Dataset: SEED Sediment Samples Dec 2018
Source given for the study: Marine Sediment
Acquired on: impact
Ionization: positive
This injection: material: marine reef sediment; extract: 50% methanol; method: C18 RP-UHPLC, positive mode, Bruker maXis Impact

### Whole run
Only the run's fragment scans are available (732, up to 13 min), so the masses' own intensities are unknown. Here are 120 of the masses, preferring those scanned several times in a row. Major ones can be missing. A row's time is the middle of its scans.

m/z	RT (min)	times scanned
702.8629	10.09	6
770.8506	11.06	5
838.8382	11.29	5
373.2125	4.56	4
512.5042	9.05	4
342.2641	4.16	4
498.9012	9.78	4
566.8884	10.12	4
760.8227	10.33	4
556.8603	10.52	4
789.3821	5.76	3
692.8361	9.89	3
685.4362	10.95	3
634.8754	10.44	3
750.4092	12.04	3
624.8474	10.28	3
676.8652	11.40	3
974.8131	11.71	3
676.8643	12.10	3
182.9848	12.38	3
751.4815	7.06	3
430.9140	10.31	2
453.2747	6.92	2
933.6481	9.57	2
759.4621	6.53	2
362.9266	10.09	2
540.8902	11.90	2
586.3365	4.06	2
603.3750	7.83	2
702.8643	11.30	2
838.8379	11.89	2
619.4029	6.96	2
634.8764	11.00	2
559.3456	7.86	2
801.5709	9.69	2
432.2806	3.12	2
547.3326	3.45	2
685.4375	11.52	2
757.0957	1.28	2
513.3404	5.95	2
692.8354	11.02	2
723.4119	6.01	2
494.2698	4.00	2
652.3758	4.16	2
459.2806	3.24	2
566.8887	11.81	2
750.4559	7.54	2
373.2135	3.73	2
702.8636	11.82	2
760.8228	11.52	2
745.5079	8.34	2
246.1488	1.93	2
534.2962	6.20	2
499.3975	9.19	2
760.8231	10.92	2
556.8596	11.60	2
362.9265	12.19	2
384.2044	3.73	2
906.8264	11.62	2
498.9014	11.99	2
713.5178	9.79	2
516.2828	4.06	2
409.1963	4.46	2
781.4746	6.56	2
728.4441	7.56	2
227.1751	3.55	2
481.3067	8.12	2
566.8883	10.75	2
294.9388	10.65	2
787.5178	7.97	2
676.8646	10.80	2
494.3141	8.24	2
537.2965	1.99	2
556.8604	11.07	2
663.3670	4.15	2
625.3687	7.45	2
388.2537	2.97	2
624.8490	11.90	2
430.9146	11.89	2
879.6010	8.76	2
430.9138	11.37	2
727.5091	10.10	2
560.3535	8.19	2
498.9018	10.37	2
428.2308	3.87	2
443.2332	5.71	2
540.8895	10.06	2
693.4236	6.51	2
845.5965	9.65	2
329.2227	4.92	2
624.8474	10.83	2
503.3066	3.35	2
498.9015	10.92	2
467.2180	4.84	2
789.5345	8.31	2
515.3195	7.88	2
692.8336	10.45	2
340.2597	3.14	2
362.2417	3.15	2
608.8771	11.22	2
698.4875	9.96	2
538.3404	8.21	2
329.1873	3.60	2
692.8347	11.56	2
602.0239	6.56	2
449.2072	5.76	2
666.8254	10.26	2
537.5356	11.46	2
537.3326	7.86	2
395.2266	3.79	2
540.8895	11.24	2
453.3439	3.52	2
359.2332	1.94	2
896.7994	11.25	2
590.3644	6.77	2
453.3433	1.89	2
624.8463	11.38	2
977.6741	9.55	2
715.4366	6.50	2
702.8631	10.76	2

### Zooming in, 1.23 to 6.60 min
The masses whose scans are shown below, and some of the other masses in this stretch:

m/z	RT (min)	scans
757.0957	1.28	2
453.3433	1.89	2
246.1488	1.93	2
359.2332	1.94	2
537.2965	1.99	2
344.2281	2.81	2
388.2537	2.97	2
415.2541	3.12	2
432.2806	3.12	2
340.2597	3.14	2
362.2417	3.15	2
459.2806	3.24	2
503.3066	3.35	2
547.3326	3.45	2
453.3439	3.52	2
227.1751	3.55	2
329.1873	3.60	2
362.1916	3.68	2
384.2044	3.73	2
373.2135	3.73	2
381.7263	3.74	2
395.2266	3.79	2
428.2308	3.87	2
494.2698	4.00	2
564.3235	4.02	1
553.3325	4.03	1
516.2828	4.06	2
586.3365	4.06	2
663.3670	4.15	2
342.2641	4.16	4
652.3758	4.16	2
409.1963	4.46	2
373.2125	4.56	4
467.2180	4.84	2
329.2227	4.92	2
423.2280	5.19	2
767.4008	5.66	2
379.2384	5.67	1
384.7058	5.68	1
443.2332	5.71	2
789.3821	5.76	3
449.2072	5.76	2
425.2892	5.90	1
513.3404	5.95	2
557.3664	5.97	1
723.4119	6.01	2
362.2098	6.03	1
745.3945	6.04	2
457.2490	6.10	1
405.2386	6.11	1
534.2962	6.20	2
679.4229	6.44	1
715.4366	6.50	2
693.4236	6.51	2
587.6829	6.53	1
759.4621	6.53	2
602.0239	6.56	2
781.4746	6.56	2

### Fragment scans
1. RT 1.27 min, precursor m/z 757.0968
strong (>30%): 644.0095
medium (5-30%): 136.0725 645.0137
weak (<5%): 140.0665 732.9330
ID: Formula only (level 4): C25H21FN8O19, [M+H]+.

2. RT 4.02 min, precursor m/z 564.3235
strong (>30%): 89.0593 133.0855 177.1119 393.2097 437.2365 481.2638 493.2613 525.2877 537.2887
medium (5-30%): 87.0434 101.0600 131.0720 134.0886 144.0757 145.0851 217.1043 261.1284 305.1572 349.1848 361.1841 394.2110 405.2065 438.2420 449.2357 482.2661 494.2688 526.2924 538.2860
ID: Fragments with one fitting formula: 133.0855 C6H13O3+, 101.0600 C5H9O2+, 89.0593 C4H9O2+, 87.0434 C4H7O2+. No formula scored well. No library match.

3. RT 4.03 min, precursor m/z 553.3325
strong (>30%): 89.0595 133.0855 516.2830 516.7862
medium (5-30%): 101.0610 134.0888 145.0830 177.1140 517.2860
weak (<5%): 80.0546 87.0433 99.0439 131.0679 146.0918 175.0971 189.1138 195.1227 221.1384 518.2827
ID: Fragments with one fitting formula: 133.0855 C6H13O3+, 89.0595 C4H9O2+. No formula scored well. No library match.

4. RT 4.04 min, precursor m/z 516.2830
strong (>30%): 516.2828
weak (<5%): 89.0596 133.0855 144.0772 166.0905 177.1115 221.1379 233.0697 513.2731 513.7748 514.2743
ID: [M+NH4]+ of C22H42O10S; a weak lead is CCCCCCCCCCCCOCCOCCOCCOC(=O)CC(C(=O)O)S(=O)(=O)O or something close to it. This scan alone may not settle the call. Estimated probability 0.63.

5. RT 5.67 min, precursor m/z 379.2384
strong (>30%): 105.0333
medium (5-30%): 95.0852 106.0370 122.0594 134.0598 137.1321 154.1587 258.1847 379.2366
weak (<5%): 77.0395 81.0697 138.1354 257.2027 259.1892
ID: Tentatively N-[(5-benzamido-1,3,3-trimethylcyclohexyl)methyl]benzamide, CC1(C)CC(NC(=O)c2ccccc2)CC(C)(CNC(=O)c2ccccc2)C1 (C24H30N2O2, [M+H]+). Estimated probability 0.65. Class: Benzene and substituted derivatives.
Structure candidates for C24H30N2O2 [M+H]+, most likely first: N-[(5-benzamido-1,3,3-trimethylcyclohexyl)methyl]benzamide, CC1(C)CC(NC(=O)c2ccccc2)CC(C)(CNC(=O)c2ccccc2)C1 65% | N-[4-(2-benzamidopropan-2-yl)-1-methylcyclohexyl]benzamide, CC1(NC(=O)c2ccccc2)CCC(C(C)(C)NC(=O)c2ccccc2)CC1 4% | something else 31%

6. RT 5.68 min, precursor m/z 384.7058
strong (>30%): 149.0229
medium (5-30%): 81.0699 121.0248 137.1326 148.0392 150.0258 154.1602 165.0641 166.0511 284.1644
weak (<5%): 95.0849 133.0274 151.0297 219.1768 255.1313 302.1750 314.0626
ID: Fragments with one fitting formula: 137.1326 C10H17+, 81.0699 C6H9+. No formula scored well. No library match.

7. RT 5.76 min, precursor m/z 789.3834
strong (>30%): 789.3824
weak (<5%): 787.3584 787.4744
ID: Best ion formula, uncertain: C44H54N4NaO8+. This ion alone may not settle the call.

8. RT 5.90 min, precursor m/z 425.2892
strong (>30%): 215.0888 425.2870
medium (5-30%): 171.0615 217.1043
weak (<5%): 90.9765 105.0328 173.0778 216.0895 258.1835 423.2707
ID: Likely formula C22H42O6 ([M+Na]+, ion C22H42NaO6+). Estimated probability 0.74.

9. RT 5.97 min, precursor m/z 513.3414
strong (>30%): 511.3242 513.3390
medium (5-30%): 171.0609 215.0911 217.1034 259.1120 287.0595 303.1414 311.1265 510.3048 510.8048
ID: Fragment formulas: 303.1414 C12H24NaO7+, 215.0911 C10H15O5+. Best ion formula, uncertain: C26H50NaO8+.

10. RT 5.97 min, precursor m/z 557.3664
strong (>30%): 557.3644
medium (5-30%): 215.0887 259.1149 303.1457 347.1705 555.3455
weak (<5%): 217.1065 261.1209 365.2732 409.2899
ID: Assigned ions: 347.1705 C16H27O8+, 259.1149 C10H20NaO6+, 217.1065 C10H17O5+, 215.0887 C8H16NaO5+. Best ion formula, uncertain: C28H54NaO9+.

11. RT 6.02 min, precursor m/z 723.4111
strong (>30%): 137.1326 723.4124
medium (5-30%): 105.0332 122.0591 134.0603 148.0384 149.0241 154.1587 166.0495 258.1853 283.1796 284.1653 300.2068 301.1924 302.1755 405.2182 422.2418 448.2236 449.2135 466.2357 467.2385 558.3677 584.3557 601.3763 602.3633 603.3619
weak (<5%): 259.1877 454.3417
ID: Likely formula C43H54N4O6 ([M+H]+, ion C43H55N4O6+). Estimated probability 0.80.

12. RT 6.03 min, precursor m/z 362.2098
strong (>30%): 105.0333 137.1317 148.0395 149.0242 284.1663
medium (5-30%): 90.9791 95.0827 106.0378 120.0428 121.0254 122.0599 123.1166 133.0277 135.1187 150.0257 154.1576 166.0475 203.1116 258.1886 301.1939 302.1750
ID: Fragments with one fitting formula: 137.1317 C10H17+, 123.1166 C9H15+, 122.0599 C7H8NO+. No formula scored well. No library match.

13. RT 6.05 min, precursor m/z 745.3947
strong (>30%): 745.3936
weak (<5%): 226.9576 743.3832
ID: Elutes with scan 11, and together they fit one molecule, C43H54N4O6, as [M+H]+ there and [M+Na]+ here. The ion is then C43H54N4NaO6+.

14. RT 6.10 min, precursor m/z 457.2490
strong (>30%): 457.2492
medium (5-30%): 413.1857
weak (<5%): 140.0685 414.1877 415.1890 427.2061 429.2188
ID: Ion formula C29H33N2O3+; adduct and structure open. Estimated probability 0.98. Class: Benzopyrans.
Structure candidates, most likely first: CCN(CC)c1ccc2c(-c3ccccc3C(=O)OC)c3ccc(=[N+](CC)CC)cc-3oc2c1 as [M]+ 26% | CCN(CC)c1ccc2c(c1)Oc1cc(N(CC)CC)ccc1C21OC(=O)c2cc(C)ccc21 as [M+H]+ 4% | something else 70%

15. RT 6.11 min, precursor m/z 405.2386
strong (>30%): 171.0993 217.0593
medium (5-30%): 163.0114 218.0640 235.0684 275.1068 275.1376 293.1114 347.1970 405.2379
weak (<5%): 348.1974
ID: Peaks explained: 293.1114 C10H23NaO6P+, 275.1376 C11H25NaO4P+, 217.0593 C7H15NaO4P+, 171.0993 C7H16NaO3+. Likely formula C18H39O6P ([M+Na]+, ion C18H39NaO6P+). Estimated probability 0.78.

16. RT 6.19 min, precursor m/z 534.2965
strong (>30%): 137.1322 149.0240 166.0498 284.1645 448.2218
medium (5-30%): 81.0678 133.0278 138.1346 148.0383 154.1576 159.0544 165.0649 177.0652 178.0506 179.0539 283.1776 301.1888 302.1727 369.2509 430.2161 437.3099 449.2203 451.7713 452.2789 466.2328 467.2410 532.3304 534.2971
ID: Neutral losses: C5H8 to 466.2328. Fragments with one fitting formula: 137.1322 C10H17+. No formula scored well. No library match.

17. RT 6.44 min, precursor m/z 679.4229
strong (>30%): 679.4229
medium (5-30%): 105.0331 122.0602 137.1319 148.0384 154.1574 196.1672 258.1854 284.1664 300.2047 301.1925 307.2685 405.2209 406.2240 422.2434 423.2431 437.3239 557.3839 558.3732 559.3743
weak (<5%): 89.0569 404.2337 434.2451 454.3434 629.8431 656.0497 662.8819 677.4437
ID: Likely formula C42H54N4O4 ([M+H]+, ion C42H55N4O4+). Estimated probability 0.76.

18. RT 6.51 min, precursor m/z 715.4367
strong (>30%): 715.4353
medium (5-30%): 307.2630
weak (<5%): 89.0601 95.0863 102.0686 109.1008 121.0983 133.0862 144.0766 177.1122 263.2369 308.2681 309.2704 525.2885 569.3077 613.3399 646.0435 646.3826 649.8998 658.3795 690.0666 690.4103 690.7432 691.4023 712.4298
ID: Fragments with one fitting formula: 144.0766 C5H10N3O2+, 133.0862 C6H13O3+, 109.1008 C8H13+, 89.0601 C4H9O2+. No formula scored well. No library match.

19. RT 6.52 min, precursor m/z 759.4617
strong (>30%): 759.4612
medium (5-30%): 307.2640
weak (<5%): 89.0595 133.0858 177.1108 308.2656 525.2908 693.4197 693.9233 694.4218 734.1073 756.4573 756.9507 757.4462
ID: Fragments with one fitting formula: 133.0858 C6H13O3+, 89.0595 C4H9O2+. No formula scored well. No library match.

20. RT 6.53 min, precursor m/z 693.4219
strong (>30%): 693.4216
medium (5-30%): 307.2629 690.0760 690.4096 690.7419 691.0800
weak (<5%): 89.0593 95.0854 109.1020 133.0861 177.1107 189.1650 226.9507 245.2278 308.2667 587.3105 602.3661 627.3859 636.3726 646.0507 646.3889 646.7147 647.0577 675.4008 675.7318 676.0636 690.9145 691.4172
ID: Fragments with one fitting formula: 133.0861 C6H13O3+, 89.0593 C4H9O2+. No formula scored well. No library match.

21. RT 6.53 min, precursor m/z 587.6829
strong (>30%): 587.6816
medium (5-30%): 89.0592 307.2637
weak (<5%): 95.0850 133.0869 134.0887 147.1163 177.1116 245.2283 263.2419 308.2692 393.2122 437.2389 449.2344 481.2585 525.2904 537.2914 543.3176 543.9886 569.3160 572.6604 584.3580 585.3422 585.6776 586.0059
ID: Fragments with one fitting formula: 147.1163 C11H15+, 95.0850 C7H11+, 89.0592 C4H9O2+. No formula scored well. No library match.

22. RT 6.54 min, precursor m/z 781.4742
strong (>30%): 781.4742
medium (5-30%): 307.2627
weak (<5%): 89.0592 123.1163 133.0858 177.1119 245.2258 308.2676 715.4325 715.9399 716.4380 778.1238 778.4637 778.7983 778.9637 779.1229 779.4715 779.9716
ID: Best ion formula, uncertain: C42H69O13+. This scan alone may not settle the call. Estimated probability 0.73.

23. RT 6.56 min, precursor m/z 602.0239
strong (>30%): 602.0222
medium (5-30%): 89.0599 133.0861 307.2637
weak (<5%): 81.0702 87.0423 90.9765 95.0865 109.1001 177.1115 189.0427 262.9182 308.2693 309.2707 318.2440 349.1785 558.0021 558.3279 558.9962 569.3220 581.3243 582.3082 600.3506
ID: Fragments with one fitting formula: 133.0861 C6H13O3+, 89.0599 C4H9O2+, 81.0702 C6H9+. No formula scored well. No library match.

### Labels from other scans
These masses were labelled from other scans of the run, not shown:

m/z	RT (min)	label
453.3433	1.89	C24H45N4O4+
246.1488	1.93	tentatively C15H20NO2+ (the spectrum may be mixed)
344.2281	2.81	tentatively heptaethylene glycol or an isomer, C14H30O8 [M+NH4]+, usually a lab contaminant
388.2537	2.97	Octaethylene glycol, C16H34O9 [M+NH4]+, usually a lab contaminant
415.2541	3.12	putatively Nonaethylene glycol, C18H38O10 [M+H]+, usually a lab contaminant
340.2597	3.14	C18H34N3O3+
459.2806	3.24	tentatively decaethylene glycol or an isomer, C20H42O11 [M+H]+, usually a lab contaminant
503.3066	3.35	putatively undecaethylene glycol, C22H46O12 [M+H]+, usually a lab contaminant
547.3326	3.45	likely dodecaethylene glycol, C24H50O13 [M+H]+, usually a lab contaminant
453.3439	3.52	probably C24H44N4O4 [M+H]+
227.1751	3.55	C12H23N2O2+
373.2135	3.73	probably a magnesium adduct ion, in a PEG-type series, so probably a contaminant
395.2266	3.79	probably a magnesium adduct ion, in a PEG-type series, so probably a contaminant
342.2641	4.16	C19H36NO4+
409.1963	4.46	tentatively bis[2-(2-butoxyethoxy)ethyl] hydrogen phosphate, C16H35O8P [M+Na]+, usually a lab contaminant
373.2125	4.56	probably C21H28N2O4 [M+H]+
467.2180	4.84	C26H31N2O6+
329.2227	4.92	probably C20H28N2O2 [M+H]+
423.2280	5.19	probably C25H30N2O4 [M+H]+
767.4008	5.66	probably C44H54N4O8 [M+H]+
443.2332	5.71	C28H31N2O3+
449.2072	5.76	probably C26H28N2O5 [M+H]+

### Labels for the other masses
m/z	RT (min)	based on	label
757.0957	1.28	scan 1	probably C25H21FN8O19 [M+H]+
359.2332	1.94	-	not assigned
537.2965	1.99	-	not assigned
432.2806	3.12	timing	probably [M+NH4]+ of the molecule that gives 415.2541 (putatively Nonaethylene glycol), usually a lab contaminant
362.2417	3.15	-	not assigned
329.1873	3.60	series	likely a PEG-type polymer or detergent, in a series with steps of C2H4O
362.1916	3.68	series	likely a PEG-type polymer or detergent, in a series with steps of C2H4O
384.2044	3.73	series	likely a PEG-type polymer or detergent, in a series with steps of C2H4O
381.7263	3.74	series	likely a PEG-type polymer or detergent, in a series with steps of C2H4O
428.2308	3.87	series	likely a PEG-type polymer or detergent, in a series with steps of C2H4O
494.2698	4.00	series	likely a PEG-type polymer or detergent, in a series with steps of C2H4O
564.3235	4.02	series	likely a PEG-type polymer or detergent, in a series with steps of C2H4O
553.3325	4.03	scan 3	not assigned
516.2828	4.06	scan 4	tentatively CCCCCCCCCCCCOCCOCCOCCOC(=O)CC(C(=O)O)S(=O)(=O)O or an isomer, C22H42O10S [M+NH4]+, usually a lab contaminant
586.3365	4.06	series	likely a PEG-type polymer or detergent, in a series with steps of C2H4O
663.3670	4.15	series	likely a PEG-type polymer or detergent, in a series with steps of C2H4O
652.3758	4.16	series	likely a PEG-type polymer or detergent, in a series with steps of C2H4O
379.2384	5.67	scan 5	tentatively N-[(5-benzamido-1,3,3-trimethylcyclohexyl)methyl]benzamide, C24H30N2O2 [M+H]+, usually a lab contaminant
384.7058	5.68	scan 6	not assigned
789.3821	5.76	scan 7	tentatively C44H54N4NaO8+
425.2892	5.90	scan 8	probably C22H42O6 [M+Na]+
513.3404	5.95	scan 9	tentatively C26H50NaO8+
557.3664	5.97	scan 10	tentatively C28H54NaO9+
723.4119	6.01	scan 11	probably C43H54N4O6 [M+H]+
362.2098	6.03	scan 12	not assigned
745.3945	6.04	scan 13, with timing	probably [M+Na]+ of the molecule that gives 723.4119 (C43H54N4O6)
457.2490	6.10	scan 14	C29H33N2O3+
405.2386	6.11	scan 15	probably C18H39O6P [M+Na]+
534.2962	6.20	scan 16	not assigned
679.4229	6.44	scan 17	probably C42H54N4O4 [M+H]+
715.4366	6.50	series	likely a PEG-type polymer or detergent, in a series with steps of C2H4O
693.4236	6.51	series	likely a PEG-type polymer or detergent, in a series with steps of C2H4O
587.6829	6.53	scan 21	not assigned
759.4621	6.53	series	likely a PEG-type polymer or detergent, in a series with steps of C2H4O
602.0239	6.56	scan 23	not assigned
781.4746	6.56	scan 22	tentatively C42H69O13+, in a PEG-type series, so probably a contaminant

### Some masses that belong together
- At 3.12 min, 2 masses probably come from one molecule, putatively Nonaethylene glycol (C18H38O10), usually a lab contaminant: 415.2541 [M+H]+ and 432.2806 [M+NH4]+.
- At 6.01 min, 2 masses probably come from one molecule, C43H54N4O6: 723.4119 [M+H]+ and 745.3945 [M+Na]+.